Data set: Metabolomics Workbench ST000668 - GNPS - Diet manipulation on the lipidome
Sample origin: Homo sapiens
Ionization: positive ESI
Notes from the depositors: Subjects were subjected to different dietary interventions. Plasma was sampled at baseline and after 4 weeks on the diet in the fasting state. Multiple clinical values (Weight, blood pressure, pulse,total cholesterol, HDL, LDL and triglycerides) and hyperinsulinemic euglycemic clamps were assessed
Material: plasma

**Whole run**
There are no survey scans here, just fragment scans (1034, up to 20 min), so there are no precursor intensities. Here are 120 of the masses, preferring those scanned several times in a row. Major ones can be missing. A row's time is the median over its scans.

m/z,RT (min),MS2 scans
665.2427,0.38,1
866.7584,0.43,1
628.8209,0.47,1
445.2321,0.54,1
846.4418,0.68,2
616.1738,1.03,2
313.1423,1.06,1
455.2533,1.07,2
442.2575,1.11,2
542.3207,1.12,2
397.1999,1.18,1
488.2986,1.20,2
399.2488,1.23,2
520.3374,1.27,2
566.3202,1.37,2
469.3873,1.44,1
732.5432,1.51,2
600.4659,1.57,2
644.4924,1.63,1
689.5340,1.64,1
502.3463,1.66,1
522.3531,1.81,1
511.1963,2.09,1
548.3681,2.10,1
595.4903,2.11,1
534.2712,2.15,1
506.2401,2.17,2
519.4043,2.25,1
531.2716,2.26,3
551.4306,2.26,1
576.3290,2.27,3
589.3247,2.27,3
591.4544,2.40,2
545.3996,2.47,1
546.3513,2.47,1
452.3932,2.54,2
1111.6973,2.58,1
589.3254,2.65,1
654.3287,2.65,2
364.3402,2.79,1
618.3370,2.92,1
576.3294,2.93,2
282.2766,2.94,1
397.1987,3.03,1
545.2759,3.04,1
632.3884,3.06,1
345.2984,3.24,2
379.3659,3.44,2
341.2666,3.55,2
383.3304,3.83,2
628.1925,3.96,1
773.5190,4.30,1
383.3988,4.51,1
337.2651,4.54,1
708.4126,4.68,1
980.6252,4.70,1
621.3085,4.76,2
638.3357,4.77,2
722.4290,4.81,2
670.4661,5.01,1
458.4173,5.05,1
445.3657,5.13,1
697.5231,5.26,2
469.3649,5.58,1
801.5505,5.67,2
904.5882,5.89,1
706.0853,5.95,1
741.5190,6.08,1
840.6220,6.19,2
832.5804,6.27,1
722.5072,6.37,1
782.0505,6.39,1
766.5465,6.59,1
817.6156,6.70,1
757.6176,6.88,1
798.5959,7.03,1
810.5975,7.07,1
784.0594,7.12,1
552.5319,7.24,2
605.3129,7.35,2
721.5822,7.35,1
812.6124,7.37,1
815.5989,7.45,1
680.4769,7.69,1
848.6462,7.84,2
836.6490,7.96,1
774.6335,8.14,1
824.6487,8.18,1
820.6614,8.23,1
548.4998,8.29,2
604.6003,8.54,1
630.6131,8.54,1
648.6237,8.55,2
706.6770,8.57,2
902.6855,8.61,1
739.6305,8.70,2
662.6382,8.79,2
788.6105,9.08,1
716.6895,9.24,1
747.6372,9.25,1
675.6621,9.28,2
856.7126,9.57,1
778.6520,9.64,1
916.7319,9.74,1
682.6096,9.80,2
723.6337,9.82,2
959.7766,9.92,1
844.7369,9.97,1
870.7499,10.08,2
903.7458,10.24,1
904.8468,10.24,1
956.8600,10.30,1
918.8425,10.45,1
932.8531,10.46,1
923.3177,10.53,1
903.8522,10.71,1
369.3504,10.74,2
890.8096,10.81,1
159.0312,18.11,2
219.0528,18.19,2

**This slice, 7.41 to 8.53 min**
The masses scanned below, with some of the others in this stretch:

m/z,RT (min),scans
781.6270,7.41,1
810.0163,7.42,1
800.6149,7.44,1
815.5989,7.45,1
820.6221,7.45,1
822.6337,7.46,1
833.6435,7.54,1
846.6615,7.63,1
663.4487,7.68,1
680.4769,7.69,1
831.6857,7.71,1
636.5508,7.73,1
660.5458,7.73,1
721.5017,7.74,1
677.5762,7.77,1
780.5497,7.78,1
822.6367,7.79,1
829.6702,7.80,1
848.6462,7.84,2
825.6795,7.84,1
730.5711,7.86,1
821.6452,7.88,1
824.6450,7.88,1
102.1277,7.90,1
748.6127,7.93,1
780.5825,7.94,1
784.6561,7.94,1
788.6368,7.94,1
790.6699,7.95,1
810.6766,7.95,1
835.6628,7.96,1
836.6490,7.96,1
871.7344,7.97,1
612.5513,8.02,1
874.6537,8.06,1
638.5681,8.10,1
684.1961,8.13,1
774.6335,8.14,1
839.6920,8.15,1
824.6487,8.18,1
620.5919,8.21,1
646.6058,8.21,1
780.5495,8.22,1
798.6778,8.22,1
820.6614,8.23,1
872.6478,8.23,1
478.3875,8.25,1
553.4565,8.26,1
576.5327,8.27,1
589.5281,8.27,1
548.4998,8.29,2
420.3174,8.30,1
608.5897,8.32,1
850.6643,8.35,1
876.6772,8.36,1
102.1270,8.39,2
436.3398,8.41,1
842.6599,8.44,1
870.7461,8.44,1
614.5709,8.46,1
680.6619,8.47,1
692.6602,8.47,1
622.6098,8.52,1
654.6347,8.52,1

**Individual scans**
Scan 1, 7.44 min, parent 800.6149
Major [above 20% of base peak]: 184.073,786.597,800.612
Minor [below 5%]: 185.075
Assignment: Tentative composition C45H87NO8P+.
Annotated peaks: 800.612 precursor; 786.597 C44H85NO8P+ loss of CH2; 184.073 C5H15NO4P+

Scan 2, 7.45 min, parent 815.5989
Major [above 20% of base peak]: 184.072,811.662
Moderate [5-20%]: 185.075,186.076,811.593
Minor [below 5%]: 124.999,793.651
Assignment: A weak lead: SM 43:8;O2, C48H83N2O6P, [M+H]+.
Annotated peaks: 184.072 C5H15NO4P+

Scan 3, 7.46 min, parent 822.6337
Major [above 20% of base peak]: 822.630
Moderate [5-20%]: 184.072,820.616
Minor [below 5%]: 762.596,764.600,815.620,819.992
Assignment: [M+H]+ of PC O-40:5, C48H88NO7P (rule-based lipid annotation).
Annotated peaks: 822.630 precursor; 184.072 C5H15NO4P+

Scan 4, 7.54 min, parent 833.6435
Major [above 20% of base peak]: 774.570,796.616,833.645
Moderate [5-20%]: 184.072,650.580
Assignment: [M+Na]+ of SM 42:3;O2, C47H91N2O6P.
Annotated peaks: 833.645 precursor; 774.570 C44H82NNaO6P+ loss of C3H9N

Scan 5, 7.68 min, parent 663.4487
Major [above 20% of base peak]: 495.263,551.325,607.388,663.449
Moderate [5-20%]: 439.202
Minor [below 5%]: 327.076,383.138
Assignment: [M+H]+ of Tris(2,4-di-tert-butylphenyl)phosphate (C42H63O4P); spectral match. CC(C)(C)c1ccc(OP(=O)(Oc2ccc(C(C)(C)C)cc2C(C)(C)C)Oc2ccc(C(C)(C)C)cc2C(C)(C)C)c(C(C)(C)C)c1.
Annotated peaks: 663.449 precursor; 607.388 C38H56O4P+ loss of C4H8; 551.325 C34H48O4P+; 495.263 C30H40O4P+; 439.202 C26H32O4P+; 383.138 C22H24O4P+

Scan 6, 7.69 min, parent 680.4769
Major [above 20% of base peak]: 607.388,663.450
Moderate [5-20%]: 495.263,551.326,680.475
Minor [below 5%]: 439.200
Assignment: Appears at about the same time as scan 5, and the two masses fit one molecule, C42H63O4P, as [M+H]+ there and [M+NH4]+ here. Likely Tris(2,4-di-tert-butylphenyl)phosphate, CC(C)(C)c1ccc(OP(=O)(Oc2ccc(C(C)(C)C)cc2C(C)(C)C)Oc2ccc(C(C)(C)C)cc2C(C)(C)C)c(C(C)(C)C)c1 (C42H63O4P, [M+NH4]+).
Possible structures for C42H63O4P [M+NH4]+ (probability): Tris(2,4-di-tert-butylphenyl)phosphate, CC(C)(C)c1ccc(OP(=O)(Oc2ccc(C(C)(C)C)cc2C(C)(C)C)Oc2ccc(C(C)(C)C)cc2C(C)(C)C)c(C(C)(C)C)c1, p=73%; tris(3,5-ditert-butylphenyl) phosphate, CC(C)(C)c1cc(OP(=O)(Oc2cc(C(C)(C)C)cc(C(C)(C)C)c2)Oc2cc(C(C)(C)C)cc(C(C)(C)C)c2)cc(C(C)(C)C)c1, p=4%; other, p=23%
Annotated peaks: 680.475 precursor; 663.450 C42H64O4P+ loss of NH3; 607.388 C38H56O4P+ loss of C4H11N; 551.326 C34H48O4P+; 495.263 C30H40O4P+

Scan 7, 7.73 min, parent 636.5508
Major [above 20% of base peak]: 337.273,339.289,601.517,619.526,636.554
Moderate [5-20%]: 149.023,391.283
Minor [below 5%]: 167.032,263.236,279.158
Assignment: diacylglycerol; DG 18:1_18:2; C39H70O5; [M+NH4]+.
Annotated peaks: 636.554 precursor; 619.526 C39H71O5+ loss of NH3; 601.517 C39H69O4+ loss of H2O + NH3; 339.289 C21H39O3+; 337.273 C21H37O3+; 149.023 C8H5O3+

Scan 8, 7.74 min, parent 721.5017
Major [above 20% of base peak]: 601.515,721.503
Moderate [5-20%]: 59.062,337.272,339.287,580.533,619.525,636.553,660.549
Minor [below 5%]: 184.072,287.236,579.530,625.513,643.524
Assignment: Tentative composition C44H70N2O4P+. Another ion of the same compound would help confirm this.

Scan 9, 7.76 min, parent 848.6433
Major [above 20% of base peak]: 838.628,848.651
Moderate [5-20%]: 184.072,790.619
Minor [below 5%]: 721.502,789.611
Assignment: Tentative composition C50H91NO7P+. A better scan would help confirm this.

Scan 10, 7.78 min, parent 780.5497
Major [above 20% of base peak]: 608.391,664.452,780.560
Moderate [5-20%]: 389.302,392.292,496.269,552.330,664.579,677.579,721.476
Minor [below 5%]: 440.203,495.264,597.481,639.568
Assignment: Tentative composition C42H80NNaO8P+.
Annotated peaks: 721.476 C39H71NaO8P+ loss of C3H9N; 639.568 C41H76NaO3+

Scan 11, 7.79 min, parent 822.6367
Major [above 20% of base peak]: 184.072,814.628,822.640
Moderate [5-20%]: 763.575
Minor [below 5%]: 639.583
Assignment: Tentative composition C48H89NO7P+.

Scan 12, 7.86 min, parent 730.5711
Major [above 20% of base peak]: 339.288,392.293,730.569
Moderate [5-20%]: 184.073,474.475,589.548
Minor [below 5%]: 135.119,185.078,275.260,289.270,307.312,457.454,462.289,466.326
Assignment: The ion is C41H81NO7P+. Class: Glycerophospholipids.
Annotated peaks: 730.569 precursor; 339.288 C21H39O3+; 184.073 C5H15NO4P+

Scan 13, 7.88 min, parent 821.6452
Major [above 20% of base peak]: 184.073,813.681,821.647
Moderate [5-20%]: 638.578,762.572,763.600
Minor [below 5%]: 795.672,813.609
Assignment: Tentative composition C46H91N2NaO6P+.

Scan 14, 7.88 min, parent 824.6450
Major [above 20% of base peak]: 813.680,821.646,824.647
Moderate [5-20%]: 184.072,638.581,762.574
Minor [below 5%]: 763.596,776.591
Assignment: Tentative composition C48H91NO7P+. A better scan would help confirm this.

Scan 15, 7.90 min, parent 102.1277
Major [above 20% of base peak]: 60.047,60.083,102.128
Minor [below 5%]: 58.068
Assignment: Tentative composition C6H16N+. Some main peaks are unassigned, so the spectrum may be mixed.

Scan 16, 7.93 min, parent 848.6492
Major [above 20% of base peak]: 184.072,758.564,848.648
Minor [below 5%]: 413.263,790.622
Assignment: Ion C50H91NO7P+, likely [M+H]+ of C50H90NO7P; structure open.
Annotated peaks: 848.648 precursor; 184.072 C5H15NO4P+

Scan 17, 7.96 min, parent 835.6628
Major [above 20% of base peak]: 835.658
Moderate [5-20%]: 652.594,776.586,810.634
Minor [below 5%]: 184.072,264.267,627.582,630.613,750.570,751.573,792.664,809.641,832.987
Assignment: [M+Na]+ of SM 42:2;O2, C47H93N2O6P.
Annotated peaks: 835.658 precursor; 792.664 C46H92NNaO5P+ loss of HNCO; 776.586 C44H84NNaO6P+ loss of C3H9N; 751.573 C41H81N2NaO6P+ loss of C6H12

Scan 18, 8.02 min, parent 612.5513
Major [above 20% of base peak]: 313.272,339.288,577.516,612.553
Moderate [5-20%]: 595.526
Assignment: diacylglycerol; DG 16:0_18:1; C37H70O5; [M+NH4]+.
Annotated peaks: 612.553 precursor; 595.526 C37H71O5+ loss of NH3; 577.516 C37H69O4+ loss of H2O + NH3; 339.288 C21H39O3+; 313.272 C19H37O3+

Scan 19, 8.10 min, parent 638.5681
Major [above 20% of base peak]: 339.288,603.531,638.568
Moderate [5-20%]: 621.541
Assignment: Ion C39H76NO5+, likely [M+NH4]+ of C39H72O5; structure open.
Annotated peaks: 638.568 precursor; 621.541 C39H73O5+ loss of NH3; 603.531 C39H71O4+ loss of H2O + NH3; 339.288 C21H39O3+

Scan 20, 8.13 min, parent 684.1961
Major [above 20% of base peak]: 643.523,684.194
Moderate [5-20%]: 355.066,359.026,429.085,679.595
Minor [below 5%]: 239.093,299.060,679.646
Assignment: Likely siloxane background ion.

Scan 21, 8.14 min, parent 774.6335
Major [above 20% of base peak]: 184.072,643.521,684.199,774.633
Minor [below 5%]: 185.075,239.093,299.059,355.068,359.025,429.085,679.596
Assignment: Level 3: PC O-36:1 | C44H88NO7P | [M+H]+. Only the total of carbons and double bonds is known.
Annotated peaks: 774.633 precursor; 679.596 C39H84O6P+ loss of C5H5NO; 643.521 C41H72O3P+; 184.072 C5H15NO4P+

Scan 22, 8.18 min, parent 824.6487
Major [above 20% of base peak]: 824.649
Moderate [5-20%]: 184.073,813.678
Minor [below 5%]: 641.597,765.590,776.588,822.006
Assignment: Level 3: PC O-40:4 | C48H90NO7P | [M+H]+.
Annotated peaks: 824.649 precursor; 184.073 C5H15NO4P+

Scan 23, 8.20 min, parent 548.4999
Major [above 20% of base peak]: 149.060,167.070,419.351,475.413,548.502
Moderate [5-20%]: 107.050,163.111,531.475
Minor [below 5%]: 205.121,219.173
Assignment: The ion is C35H66NO3+. Class: Fatty Acyls.
Annotated peaks: 548.502 precursor; 531.475 C35H63O3+ loss of NH3; 475.413 C31H55O3+ loss of C4H11N; 419.351 C27H47O3+; 167.070 C9H11O3+; 163.111 C11H15O+; 149.060 C9H9O2+; 107.050 C7H7O+

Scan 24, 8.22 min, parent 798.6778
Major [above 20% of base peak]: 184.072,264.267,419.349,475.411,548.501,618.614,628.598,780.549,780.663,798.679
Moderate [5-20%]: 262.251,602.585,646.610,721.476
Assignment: Lipid: HexCer 41:1;O2 (C47H91NO8, [M+H]+).
Annotated peaks: 798.679 precursor; 780.663 C47H90NO7+ loss of H2O; 646.610 C42H80NO3+; 618.614 C41H80NO2+; 602.585 C40H76NO2+; 548.501 C35H66NO3+; 419.349 C27H47O3+; 264.267 C18H34N+; 262.251 C18H32N+

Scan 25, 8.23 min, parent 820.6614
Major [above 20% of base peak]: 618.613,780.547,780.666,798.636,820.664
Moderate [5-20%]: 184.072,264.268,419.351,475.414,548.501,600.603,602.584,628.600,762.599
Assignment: Comes out with scan 24, and together they fit one molecule, C47H91NO8, as [M+H]+ there and [M+Na]+ here. The ion is then C47H91NNaO8+.
Annotated peaks: 820.664 precursor; 264.268 C18H34N+

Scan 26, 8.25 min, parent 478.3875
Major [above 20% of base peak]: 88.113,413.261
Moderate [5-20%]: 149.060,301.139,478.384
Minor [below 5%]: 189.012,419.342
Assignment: Tentative composition C29H52NO4+. A better scan would help confirm this. Some main peaks are unassigned, so the spectrum may be mixed.

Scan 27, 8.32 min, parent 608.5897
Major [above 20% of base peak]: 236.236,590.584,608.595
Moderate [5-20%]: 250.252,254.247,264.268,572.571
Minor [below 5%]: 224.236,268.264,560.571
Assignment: A weak lead: Cer 39:1;O2, C39H77NO3, [M+H]+.
Annotated peaks: 608.595 precursor; 590.584 C39H76NO2+ loss of H2O; 572.571 C39H74NO+ loss of 2 H2O; 264.268 C18H34N+; 254.247 C16H32NO+; 250.252 C17H32N+; 236.236 C16H30N+; 224.236 C15H30N+

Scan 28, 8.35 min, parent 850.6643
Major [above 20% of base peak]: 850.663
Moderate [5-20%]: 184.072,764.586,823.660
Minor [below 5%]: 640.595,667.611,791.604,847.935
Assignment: [M+H]+ of PC O-42:5, C50H92NO7P (rule-based lipid annotation). Only the total of carbons and double bonds is known.
Annotated peaks: 850.663 precursor; 823.660 C49H92O7P+ loss of HCN; 184.072 C5H15NO4P+

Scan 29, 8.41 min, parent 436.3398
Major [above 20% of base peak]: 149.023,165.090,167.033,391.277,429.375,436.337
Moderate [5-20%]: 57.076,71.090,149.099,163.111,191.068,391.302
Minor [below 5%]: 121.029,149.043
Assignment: Ion C26H46NO4+, likely [M+NH4]+ of C26H42O4; structure open. A better scan would help confirm this.
Annotated peaks: 436.337 precursor; 191.068 C11H11O3+; 167.033 C8H7O4+; 165.090 C10H13O2+; 163.111 C11H15O+; 149.023 C8H5O3+; 121.029 C7H5O2+

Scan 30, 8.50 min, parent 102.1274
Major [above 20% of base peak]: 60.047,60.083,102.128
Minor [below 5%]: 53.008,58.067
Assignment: Tentative composition C6H16N+. Some main peaks are unassigned, so the spectrum may be mixed.

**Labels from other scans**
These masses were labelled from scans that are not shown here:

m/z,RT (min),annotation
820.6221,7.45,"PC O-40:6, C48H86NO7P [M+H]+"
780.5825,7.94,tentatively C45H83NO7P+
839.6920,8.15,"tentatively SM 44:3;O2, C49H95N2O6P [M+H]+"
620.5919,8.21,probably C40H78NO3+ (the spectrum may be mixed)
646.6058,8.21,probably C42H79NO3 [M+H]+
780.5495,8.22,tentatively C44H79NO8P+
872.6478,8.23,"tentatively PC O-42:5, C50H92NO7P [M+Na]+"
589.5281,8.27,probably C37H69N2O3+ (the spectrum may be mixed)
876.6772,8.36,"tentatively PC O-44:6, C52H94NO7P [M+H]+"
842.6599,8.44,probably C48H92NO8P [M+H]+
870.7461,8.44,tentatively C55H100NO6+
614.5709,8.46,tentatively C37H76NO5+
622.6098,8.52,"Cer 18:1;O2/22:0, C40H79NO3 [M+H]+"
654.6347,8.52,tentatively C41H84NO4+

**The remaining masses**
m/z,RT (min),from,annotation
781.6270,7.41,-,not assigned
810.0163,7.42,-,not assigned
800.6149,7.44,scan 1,tentatively C45H87NO8P+
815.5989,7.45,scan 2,"tentatively SM 43:8;O2, C48H83N2O6P [M+H]+"
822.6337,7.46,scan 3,"PC O-40:5, C48H88NO7P [M+H]+"
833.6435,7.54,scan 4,"SM 42:3;O2, C47H91N2O6P [M+Na]+"
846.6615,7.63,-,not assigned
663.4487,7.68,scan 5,"putatively Tris(2,4-di-tert-butylphenyl)phosphate, C42H63O4P [M+H]+, usually a lab contaminant"
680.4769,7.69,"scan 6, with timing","probably [M+NH4]+ of the molecule that gives 663.4487 (putatively Tris(2,4-di-tert-butylphenyl)phosphate), usually a lab contaminant"
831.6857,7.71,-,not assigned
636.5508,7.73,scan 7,"DG 18:1_18:2, C39H70O5 [M+NH4]+"
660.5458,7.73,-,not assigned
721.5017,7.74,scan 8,tentatively C44H70N2O4P+
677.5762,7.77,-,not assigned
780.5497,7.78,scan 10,tentatively C42H80NNaO8P+
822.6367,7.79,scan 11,tentatively C48H89NO7P+
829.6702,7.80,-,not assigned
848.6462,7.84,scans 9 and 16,probably C50H90NO7P [M+H]+
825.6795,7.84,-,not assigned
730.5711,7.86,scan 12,C41H81NO7P+
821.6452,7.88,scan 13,tentatively C46H91N2NaO6P+
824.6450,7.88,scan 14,tentatively C48H91NO7P+
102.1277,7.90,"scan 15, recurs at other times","tentatively C6H16N+ (the spectrum may be mixed) (perhaps background, or a peak's tail)"
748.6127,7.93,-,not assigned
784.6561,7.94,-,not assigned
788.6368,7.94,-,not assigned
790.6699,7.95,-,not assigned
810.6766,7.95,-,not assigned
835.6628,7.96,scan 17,"SM 42:2;O2, C47H93N2O6P [M+Na]+"
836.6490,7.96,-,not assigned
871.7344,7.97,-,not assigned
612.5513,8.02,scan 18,"DG 16:0_18:1, C37H70O5 [M+NH4]+"
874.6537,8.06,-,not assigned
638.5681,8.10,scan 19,probably C39H72O5 [M+NH4]+
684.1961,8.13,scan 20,probably a siloxane background ion
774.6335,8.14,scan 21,"PC O-36:1, C44H88NO7P [M+H]+"
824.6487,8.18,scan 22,"PC O-40:4, C48H90NO7P [M+H]+"
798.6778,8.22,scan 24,"HexCer 41:1;O2, C47H91NO8 [M+H]+"
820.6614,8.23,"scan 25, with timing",probably [M+Na]+ of the molecule that gives 798.6778 (HexCer 41:1;O2)
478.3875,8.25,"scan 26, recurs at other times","tentatively C29H52NO4+ (the spectrum may be mixed) (perhaps background, or a peak's tail)"
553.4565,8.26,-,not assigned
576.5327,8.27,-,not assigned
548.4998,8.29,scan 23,C35H66NO3+
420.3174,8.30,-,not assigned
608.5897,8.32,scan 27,"tentatively Cer 39:1;O2, C39H77NO3 [M+H]+"
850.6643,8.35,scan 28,"PC O-42:5, C50H92NO7P [M+H]+"
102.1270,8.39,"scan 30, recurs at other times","tentatively C6H16N+ (the spectrum may be mixed) (perhaps background, or a peak's tail)"
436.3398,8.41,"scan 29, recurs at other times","probably C26H42O4 [M+NH4]+ (perhaps background, or a peak's tail)"
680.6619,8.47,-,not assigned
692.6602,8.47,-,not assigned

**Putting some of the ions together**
- At 7.68 min, 2 masses probably come from one molecule, putatively Tris(2,4-di-tert-butylphenyl)phosphate (C42H63O4P), usually a lab contaminant: 663.4487 [M+H]+ and 680.4769 [M+NH4]+.
- At 8.22 min, 2 masses probably come from one molecule, HexCer 41:1;O2 (C47H91NO8): 798.6778 [M+H]+ and 820.6614 [M+Na]+.